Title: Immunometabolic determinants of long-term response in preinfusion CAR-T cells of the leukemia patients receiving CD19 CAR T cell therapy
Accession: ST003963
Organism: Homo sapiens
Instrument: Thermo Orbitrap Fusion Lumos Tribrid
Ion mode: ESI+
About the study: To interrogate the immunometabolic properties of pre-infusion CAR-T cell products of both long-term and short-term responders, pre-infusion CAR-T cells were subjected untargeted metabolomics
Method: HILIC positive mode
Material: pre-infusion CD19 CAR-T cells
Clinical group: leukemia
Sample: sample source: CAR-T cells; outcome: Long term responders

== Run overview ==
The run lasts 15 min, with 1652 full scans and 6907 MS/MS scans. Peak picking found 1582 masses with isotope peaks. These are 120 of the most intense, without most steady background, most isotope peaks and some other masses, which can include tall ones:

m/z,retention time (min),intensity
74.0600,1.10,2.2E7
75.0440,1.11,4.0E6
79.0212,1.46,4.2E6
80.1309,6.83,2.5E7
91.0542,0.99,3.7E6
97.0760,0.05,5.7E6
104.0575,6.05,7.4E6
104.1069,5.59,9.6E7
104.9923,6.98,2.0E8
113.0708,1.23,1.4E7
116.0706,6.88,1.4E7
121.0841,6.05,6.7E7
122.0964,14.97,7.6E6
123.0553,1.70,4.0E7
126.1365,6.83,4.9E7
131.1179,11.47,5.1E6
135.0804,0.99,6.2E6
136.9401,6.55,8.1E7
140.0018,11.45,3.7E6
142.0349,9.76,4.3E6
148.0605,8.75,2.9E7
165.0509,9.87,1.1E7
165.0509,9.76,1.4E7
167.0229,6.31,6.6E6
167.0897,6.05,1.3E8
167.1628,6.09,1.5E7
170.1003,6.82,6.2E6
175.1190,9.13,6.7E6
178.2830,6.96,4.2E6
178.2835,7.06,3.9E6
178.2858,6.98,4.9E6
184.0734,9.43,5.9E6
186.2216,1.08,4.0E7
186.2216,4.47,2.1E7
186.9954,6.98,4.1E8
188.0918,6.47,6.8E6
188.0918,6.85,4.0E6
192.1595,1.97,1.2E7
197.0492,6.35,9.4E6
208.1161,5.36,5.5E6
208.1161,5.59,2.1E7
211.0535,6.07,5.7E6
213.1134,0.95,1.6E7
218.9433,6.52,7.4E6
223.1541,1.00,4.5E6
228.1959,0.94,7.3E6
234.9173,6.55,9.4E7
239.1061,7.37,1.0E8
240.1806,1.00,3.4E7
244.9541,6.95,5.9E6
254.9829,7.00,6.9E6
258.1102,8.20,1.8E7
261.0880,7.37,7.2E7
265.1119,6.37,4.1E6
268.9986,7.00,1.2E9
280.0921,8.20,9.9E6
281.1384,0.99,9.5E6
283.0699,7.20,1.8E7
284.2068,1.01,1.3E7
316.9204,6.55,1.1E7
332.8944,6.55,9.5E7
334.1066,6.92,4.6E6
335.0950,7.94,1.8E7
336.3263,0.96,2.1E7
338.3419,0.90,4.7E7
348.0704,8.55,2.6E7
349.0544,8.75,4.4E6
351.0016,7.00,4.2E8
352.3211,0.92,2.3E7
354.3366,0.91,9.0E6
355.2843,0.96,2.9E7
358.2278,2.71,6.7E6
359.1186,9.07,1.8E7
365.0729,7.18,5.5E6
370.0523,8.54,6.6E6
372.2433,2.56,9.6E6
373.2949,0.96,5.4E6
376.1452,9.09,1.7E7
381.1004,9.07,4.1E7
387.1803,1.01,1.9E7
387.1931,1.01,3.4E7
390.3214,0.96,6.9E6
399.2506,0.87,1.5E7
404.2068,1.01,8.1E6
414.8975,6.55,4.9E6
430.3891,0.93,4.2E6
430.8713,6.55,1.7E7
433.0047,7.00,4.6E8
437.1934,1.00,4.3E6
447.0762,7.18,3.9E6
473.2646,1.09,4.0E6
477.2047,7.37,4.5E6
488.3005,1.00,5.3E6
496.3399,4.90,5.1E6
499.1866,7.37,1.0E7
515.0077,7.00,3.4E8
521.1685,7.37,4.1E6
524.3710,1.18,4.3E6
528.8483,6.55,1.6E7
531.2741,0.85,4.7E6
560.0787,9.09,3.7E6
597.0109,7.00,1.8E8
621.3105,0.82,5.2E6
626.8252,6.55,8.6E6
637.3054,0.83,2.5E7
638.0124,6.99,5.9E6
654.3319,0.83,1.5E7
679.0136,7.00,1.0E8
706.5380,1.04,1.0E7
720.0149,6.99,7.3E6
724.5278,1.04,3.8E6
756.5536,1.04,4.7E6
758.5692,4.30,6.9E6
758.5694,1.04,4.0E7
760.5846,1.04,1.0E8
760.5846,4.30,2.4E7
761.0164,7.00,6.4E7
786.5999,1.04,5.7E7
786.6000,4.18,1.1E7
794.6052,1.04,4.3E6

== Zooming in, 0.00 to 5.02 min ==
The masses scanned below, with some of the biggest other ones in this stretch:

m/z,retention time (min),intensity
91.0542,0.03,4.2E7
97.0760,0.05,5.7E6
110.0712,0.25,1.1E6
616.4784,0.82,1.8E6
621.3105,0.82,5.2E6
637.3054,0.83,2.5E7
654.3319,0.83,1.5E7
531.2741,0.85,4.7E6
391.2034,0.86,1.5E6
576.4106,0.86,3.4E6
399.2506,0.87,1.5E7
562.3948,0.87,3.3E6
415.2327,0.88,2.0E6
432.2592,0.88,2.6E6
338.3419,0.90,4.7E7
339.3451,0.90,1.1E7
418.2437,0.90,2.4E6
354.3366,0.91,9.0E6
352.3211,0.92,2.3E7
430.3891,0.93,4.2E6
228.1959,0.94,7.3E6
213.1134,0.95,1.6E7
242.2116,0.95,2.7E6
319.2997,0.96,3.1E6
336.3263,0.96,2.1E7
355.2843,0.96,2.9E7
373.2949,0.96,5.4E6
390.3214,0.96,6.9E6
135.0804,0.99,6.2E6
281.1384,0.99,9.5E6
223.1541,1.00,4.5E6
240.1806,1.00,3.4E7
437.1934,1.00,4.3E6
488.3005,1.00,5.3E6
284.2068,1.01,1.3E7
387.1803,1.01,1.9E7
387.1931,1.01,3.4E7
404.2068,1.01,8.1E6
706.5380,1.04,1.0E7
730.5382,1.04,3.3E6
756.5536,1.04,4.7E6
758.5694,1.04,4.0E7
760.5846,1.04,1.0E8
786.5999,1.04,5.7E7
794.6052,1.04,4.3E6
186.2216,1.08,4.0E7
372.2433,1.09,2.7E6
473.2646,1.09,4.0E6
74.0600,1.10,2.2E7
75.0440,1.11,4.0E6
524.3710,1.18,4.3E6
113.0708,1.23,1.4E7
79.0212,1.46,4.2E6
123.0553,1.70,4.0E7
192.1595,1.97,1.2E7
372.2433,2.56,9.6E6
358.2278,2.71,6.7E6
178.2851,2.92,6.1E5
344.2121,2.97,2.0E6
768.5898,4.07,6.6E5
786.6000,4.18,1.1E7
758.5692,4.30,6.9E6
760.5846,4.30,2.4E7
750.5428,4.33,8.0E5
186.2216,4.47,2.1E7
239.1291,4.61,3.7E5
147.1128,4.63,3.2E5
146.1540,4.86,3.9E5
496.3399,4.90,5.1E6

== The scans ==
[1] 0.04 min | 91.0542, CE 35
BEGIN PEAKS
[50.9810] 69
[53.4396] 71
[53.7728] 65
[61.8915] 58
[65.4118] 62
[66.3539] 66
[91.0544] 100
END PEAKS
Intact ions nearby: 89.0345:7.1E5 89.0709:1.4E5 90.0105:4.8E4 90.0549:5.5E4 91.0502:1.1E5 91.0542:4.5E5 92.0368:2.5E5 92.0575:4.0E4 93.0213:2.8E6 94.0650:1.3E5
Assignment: The ion is C7H7+. This scan alone may not settle the call. Some main peaks are unassigned, so the spectrum may be mixed.

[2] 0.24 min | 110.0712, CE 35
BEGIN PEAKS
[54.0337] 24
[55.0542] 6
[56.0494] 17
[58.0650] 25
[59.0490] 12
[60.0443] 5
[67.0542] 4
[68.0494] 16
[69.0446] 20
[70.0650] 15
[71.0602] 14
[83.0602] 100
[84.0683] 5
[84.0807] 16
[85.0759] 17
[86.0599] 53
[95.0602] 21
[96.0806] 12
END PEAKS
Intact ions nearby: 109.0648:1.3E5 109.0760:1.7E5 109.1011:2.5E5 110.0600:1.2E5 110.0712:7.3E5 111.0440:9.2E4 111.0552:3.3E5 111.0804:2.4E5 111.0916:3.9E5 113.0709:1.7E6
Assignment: Mass differences fit HCN to 83.0602. Assigned product ions: 83.0602 C4H7N2+, 54.0337 C3H4N+. C5H8N3+; most likely C5H7N3 as [M+H]+. No structure assigned.

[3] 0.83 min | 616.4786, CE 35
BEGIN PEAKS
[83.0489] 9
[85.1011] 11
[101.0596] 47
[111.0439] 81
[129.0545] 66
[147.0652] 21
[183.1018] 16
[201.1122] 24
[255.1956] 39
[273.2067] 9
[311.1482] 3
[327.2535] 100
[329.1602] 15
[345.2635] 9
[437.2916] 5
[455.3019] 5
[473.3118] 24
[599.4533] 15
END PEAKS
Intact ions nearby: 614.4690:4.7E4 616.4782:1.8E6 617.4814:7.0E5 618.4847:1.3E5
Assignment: Assigned product ions: 327.2535 C19H35O4+, 255.1956 C15H27O3+, 201.1122 C10H17O4+, 129.0545 C6H9O3+, 111.0439 C6H7O2+, 101.0596 C5H9O2+. C34H66NO8+; most likely C34H62O8 as [M+NH4]+. No structure assigned.

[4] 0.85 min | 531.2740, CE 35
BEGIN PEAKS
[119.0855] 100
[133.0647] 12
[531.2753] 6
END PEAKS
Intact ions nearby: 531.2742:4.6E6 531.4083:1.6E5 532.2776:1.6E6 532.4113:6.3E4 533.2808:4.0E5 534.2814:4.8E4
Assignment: Fragments: 133.0647 C9H9O+, 119.0855 C9H11+. The ion is best explained as C33H39O6+.

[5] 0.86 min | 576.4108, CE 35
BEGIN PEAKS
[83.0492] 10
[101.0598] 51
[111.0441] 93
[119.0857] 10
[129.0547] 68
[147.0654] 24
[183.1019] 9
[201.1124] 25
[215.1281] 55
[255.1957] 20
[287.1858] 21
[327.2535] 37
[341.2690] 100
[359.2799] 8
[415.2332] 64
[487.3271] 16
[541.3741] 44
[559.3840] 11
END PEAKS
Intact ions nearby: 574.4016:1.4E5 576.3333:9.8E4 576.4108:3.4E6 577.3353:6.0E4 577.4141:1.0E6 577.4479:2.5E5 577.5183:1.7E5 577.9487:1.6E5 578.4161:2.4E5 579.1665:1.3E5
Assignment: Assigned product ions: 541.3741 C30H53O8+, 341.2690 C20H37O4+, 215.1281 C11H19O4+, 129.0547 C6H9O3+, 111.0441 C6H7O2+, 101.0598 C5H9O2+. C30H58NO9+; most likely C30H54O9 as [M+NH4]+. No structure assigned. Class: Fatty Acyls.

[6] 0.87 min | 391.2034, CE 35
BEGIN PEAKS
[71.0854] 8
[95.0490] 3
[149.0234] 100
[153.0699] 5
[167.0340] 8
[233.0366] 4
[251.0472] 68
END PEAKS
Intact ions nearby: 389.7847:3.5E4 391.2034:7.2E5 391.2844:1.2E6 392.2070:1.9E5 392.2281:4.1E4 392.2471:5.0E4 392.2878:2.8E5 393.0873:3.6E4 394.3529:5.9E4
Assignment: The ion is C22H32O4P+. This scan alone may not settle the call. The spectrum may be mixed.

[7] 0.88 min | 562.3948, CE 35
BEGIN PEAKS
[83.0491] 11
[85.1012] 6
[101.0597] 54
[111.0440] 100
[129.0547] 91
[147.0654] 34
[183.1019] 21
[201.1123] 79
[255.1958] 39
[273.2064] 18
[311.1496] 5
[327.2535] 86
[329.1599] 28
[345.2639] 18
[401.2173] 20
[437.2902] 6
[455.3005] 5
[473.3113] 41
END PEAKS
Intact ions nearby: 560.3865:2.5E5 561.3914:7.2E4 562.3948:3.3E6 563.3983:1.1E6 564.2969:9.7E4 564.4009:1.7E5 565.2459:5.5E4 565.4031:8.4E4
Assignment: Assigned ions: 327.2535 C19H35O4+, 201.1123 C10H17O4+, 129.0547 C6H9O3+, 111.0440 C6H7O2+. C29H56NO9+; most likely C29H52O9 as [M+NH4]+. No structure assigned.

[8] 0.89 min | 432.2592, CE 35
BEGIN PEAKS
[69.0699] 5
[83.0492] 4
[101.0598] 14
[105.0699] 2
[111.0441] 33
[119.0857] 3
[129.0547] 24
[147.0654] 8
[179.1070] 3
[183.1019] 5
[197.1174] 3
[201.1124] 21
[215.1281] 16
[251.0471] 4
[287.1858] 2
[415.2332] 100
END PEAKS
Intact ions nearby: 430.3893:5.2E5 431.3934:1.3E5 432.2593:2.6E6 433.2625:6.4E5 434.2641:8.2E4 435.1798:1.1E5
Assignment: Fragment formulas: 415.2332 C21H35O8+, 201.1124 C10H17O4+, 129.0547 C6H9O3+, 111.0441 C6H7O2+. C21H38NO8+; most likely C21H34O8 as [M+NH4]+. No structure assigned.

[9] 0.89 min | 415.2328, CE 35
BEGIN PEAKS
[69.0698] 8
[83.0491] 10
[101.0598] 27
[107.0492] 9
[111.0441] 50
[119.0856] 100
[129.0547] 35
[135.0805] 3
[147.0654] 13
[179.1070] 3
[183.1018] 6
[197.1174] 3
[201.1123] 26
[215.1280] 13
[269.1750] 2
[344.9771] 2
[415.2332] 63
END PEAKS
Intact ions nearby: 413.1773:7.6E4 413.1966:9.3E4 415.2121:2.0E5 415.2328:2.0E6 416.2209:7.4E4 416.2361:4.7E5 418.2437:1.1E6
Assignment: Appears at about the same time as scan 8, and together they fit one molecule, C21H34O8, as [M+NH4]+ there and [M+H]+ here. The ion is then C21H35O8+.

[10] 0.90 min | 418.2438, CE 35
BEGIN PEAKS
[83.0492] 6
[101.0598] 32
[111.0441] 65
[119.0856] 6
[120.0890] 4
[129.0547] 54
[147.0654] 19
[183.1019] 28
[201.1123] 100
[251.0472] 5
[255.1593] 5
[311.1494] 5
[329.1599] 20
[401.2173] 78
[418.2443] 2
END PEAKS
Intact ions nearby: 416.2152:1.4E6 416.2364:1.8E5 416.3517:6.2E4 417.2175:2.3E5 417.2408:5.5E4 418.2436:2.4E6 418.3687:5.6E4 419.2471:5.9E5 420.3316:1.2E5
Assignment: Assigned ions: 401.2173 C20H33O8+, 201.1123 C10H17O4+, 111.0441 C6H7O2+. The ion is C20H36NO8+.

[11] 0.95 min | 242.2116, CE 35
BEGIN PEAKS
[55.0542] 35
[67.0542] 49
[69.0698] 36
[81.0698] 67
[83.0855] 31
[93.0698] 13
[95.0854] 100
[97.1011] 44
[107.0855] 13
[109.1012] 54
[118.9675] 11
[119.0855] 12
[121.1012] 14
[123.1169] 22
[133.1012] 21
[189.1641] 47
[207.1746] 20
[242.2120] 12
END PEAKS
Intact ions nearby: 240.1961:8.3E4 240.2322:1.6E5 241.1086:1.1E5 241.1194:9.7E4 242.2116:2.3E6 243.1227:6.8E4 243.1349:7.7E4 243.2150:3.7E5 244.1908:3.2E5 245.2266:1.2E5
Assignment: Assigned ions: 109.1012 C8H13+, 95.0854 C7H11+, 81.0698 C6H9+, 67.0542 C5H7+. The ion is C14H28NO2+.

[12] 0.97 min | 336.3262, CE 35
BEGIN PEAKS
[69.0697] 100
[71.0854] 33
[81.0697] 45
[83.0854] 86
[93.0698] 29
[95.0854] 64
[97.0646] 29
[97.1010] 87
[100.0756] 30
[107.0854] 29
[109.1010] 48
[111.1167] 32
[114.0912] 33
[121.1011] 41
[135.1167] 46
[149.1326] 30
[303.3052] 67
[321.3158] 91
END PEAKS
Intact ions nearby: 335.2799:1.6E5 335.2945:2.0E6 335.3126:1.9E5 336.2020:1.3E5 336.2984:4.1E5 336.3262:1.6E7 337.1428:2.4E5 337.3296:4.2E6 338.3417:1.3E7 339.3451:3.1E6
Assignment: Fragment formulas: 135.1167 C10H15+, 109.1010 C8H13+, 97.1010 C7H13+, 95.0854 C7H11+, 83.0854 C6H11+, 69.0697 C5H9+. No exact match. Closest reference: FA 22:1 amide ([M+H]+ 338.3417), shifted by -2.0157 (-H2). Ion C22H42NO+, neutral C22H41NO. Likely change: two fewer hydrogens (one more ring or double bond).

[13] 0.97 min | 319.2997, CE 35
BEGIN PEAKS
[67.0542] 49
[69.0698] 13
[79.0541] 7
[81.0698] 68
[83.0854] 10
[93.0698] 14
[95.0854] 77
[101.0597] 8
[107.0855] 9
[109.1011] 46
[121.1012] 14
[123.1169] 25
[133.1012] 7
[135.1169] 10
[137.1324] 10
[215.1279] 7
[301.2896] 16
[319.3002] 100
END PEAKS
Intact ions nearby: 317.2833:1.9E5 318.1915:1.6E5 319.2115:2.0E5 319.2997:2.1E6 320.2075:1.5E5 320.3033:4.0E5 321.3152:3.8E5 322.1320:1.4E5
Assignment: Appears at about the same time as scan 12, and together they fit one molecule, C22H41NO, as [M+H]+ there and [M+H-NH3]+ here. So this ion is probably C22H39O+.

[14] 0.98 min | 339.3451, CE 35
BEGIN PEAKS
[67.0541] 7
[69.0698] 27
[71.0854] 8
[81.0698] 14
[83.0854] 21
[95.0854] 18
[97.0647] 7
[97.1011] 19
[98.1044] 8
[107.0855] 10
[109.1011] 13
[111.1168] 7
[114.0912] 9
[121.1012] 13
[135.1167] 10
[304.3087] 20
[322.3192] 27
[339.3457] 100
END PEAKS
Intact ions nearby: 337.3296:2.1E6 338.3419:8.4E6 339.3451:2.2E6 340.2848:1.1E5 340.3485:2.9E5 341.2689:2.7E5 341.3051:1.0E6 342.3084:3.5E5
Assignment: Mass differences fit NH3 to 322.3192, H2O + NH3 to 304.3087. Probably FA 22:1 amide, C22H43NO, as [M+H]+. What was isolated is the M+1 isotope of that ion.

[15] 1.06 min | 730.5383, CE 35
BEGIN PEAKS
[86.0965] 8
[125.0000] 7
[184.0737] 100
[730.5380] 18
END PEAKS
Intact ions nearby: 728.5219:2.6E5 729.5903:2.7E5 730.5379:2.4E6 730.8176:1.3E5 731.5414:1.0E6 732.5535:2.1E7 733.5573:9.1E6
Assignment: Fragments: 184.0737 C5H15NO4P+, 86.0965 C5H12N+. The ion is C40H77NO8P+.

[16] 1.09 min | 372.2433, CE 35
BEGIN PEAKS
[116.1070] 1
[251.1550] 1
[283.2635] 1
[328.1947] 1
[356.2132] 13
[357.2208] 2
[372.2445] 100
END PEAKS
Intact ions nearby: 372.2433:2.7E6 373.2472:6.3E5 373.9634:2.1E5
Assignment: Fragment formulas: 356.2132 C24H26N3+, 251.1550 C17H19N2+. The ion is C25H30N3+. Class: Benzene and substituted derivatives.

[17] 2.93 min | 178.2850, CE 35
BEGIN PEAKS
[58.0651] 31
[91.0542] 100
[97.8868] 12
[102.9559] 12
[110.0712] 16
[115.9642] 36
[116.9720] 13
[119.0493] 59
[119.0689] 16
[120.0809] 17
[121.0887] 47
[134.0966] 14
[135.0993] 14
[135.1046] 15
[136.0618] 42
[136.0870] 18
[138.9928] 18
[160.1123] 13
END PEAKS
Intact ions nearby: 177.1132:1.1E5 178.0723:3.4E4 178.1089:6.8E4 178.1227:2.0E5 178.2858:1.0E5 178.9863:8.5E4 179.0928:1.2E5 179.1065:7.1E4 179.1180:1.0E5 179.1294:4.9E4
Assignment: Formula: undetermined. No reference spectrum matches. The spectrum may be mixed.

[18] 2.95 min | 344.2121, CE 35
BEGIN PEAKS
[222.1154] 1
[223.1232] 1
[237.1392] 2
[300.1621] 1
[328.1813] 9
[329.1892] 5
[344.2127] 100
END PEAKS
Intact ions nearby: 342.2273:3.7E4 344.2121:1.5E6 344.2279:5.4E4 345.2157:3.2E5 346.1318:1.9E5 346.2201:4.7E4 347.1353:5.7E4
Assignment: Fragments: 328.1813 C22H22N3+, 237.1392 C16H17N2+, 223.1232 C15H15N2+. The ion is C23H26N3+.

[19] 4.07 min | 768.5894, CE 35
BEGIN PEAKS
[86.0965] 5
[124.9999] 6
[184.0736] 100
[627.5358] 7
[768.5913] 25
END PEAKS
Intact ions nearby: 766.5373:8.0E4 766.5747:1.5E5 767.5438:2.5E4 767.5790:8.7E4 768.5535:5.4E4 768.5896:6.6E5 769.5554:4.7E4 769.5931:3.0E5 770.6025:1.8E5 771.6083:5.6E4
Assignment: Assigned ions: 627.5358 C41H71O4+, 184.0736 C5H15NO4P+, 124.9999 C2H6O4P+, 86.0965 C5H12N+. Lipid PC O-36:4 (C44H82NO7P, [M+H]+); chains and positions are not fixed.

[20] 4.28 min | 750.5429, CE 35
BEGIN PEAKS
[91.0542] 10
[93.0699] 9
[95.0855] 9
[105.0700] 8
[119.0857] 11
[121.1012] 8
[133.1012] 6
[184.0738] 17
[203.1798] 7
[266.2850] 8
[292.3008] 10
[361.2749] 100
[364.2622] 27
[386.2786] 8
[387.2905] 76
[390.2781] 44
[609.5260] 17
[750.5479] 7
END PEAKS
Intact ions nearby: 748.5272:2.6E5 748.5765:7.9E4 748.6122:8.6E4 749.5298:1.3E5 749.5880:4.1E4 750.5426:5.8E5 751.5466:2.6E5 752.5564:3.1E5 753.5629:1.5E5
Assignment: Assigned product ions: 609.5260 C41H69O3+, 390.2781 C27H36NO+, 387.2905 C25H39O3+, 364.2622 C18H39NO4P+, 184.0738 C5H15NO4P+, 119.0857 C9H11+. The ion is C43H77NO7P+.

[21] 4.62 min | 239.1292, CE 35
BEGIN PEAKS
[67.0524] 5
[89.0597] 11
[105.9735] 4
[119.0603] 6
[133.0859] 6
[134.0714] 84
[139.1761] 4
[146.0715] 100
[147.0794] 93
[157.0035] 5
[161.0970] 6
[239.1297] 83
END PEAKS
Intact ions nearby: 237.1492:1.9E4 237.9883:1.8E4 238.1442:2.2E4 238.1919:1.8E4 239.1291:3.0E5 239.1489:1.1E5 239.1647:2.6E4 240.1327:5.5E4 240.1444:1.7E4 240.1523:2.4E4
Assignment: Fragments: 146.0715 C8H8N3+, 134.0714 C7H8N3+, 119.0603 C7H7N2+. C14H15N4+; most likely C14H14N4 as [M+H]+. No structure assigned.

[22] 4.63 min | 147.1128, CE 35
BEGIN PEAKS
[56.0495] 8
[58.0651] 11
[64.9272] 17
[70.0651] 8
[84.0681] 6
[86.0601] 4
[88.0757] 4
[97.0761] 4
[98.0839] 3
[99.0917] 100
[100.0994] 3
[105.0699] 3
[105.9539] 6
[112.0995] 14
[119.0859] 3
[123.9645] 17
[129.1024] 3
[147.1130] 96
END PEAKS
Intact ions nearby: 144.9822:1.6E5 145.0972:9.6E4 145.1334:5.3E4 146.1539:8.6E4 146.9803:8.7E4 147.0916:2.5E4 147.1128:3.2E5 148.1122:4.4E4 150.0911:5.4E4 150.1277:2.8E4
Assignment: Fragment formulas: 99.0917 C5H11N2+, 58.0651 C3H8N+, 56.0495 C3H6N+. The ion is C6H15N2O2+.

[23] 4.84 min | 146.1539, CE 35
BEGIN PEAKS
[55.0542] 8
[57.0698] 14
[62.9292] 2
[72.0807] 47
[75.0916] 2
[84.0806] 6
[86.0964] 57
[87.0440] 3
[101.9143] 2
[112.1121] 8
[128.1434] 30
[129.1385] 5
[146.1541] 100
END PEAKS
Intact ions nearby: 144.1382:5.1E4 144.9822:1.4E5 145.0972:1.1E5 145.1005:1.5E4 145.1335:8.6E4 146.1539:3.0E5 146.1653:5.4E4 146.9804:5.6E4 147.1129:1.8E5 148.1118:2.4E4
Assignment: Peaks explained: 128.1434 C8H18N+, 86.0964 C5H12N+, 72.0807 C4H10N+. The ion is C8H20NO+.

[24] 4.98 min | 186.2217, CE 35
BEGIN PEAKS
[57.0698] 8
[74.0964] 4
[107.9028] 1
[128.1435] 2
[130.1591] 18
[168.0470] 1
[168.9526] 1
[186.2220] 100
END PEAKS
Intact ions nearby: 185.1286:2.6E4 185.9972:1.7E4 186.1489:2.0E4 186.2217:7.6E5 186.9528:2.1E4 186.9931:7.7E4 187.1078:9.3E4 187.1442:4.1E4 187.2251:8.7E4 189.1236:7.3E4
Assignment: Fragments: 130.1591 C8H20N+, 128.1435 C8H18N+, 74.0964 C4H12N+, 57.0698 C4H9+. The ion is C12H28N+. Class: Organonitrogen compounds.

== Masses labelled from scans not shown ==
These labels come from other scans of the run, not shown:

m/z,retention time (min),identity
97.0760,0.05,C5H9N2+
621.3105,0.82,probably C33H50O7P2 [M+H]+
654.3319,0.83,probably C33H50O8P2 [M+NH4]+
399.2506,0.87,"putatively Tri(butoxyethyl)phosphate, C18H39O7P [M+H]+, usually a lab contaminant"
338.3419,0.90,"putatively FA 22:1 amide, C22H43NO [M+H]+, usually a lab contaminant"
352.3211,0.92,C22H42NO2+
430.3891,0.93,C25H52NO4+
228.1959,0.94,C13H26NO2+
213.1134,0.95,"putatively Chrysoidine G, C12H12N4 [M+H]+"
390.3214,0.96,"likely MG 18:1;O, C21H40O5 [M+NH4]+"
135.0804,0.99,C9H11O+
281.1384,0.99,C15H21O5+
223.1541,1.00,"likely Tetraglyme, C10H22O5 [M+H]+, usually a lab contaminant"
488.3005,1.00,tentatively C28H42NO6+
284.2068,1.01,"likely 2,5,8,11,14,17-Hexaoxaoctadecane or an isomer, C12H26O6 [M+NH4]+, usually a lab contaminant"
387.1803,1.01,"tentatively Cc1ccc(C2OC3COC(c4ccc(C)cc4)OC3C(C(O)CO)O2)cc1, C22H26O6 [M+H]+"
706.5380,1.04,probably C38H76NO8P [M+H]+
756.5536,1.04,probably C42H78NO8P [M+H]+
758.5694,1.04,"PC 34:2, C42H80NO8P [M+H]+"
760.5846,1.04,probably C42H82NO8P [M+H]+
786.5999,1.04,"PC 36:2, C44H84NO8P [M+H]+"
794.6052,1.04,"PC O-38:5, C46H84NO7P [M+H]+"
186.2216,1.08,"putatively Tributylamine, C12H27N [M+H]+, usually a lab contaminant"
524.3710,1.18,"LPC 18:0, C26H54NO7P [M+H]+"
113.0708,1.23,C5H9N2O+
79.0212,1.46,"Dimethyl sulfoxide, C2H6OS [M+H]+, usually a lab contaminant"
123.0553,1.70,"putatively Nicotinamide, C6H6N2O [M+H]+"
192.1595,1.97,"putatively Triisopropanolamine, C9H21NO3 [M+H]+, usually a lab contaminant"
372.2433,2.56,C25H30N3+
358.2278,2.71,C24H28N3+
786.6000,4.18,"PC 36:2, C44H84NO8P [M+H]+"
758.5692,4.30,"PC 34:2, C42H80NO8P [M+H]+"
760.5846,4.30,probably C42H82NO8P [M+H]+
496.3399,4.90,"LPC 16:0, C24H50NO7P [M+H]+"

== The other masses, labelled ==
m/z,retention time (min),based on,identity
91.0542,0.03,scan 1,probably C7H7+ (the spectrum may be mixed)
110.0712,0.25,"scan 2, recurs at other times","probably C5H7N3 [M+H]+ (perhaps background, or a peak's tail)"
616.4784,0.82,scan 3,probably C34H62O8 [M+NH4]+
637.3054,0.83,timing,probably [M+H]+ of the molecule that gives 654.3319 (C33H50O8P2)
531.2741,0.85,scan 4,C33H39O6+
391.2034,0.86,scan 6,probably C22H32O4P+ (the spectrum may be mixed)
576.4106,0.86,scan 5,probably C30H54O9 [M+NH4]+
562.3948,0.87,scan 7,probably C29H52O9 [M+NH4]+
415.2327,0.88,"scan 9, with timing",probably [M+H]+ of the molecule that gives 432.2592 (C21H34O8)
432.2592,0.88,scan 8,probably C21H34O8 [M+NH4]+
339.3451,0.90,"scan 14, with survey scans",probably an isotope peak of 338.3419
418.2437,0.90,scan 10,C20H36NO8+
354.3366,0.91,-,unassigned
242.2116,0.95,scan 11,C14H28NO2+
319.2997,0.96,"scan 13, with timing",probably [M+H-NH3]+ of the molecule that gives 336.3263 (C22H41NO)
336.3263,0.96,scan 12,probably C22H41NO [M+H]+
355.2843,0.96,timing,probably [M+H-H2O]+ of the molecule that gives 390.3214 (likely MG 18:1;O)
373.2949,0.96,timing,probably [M+H]+ of the molecule that gives 390.3214 (likely MG 18:1;O)
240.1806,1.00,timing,"probably [M+NH4]+ of the molecule that gives 223.1541 (likely Tetraglyme), usually a lab contaminant"
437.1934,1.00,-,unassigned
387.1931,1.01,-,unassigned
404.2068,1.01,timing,probably [M+NH4]+ of the molecule that gives 387.1803 (C22H26O6)
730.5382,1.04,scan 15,C40H77NO8P+
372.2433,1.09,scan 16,C25H30N3+
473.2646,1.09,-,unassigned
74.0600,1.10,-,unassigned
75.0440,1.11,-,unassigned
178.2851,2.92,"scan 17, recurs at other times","unassigned (perhaps background, or a peak's tail)"
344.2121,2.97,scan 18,C23H26N3+
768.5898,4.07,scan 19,"PC O-36:4, C44H82NO7P [M+H]+"
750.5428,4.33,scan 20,C43H77NO7P+
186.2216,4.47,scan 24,C12H28N+
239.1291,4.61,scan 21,probably C14H14N4 [M+H]+
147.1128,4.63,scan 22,C6H15N2O2+
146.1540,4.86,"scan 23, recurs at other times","C8H20NO+ (perhaps background, or a peak's tail)"

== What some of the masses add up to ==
- At 0.83 min, 2 masses probably come from one molecule, C33H50O8P2: 654.3319 [M+NH4]+ and 637.3054 [M+H]+.
- At 0.88 min, 2 masses probably come from one molecule, C21H34O8: 432.2592 [M+NH4]+ and 415.2327 [M+H]+.
- At 0.96 min, 3 masses probably come from one molecule, likely MG 18:1;O (C21H40O5): 390.3214 [M+NH4]+, 373.2949 [M+H]+ and 355.2843 [M+H-H2O]+.
- At 0.96 min, 2 masses probably come from one molecule, C22H41NO: 336.3263 [M+H]+ and 319.2997 [M+H-NH3]+.
- At 1.00 min, 2 masses probably come from one molecule, likely Tetraglyme (C10H22O5), usually a lab contaminant: 223.1541 [M+H]+ and 240.1806 [M+NH4]+.
- At 1.01 min, 2 masses probably come from one molecule, tentatively Cc1ccc(C2OC3COC(c4ccc(C)cc4)OC3C(C(O)CO)O2)cc1 (C22H26O6): 387.1803 [M+H]+ and 404.2068 [M+NH4]+.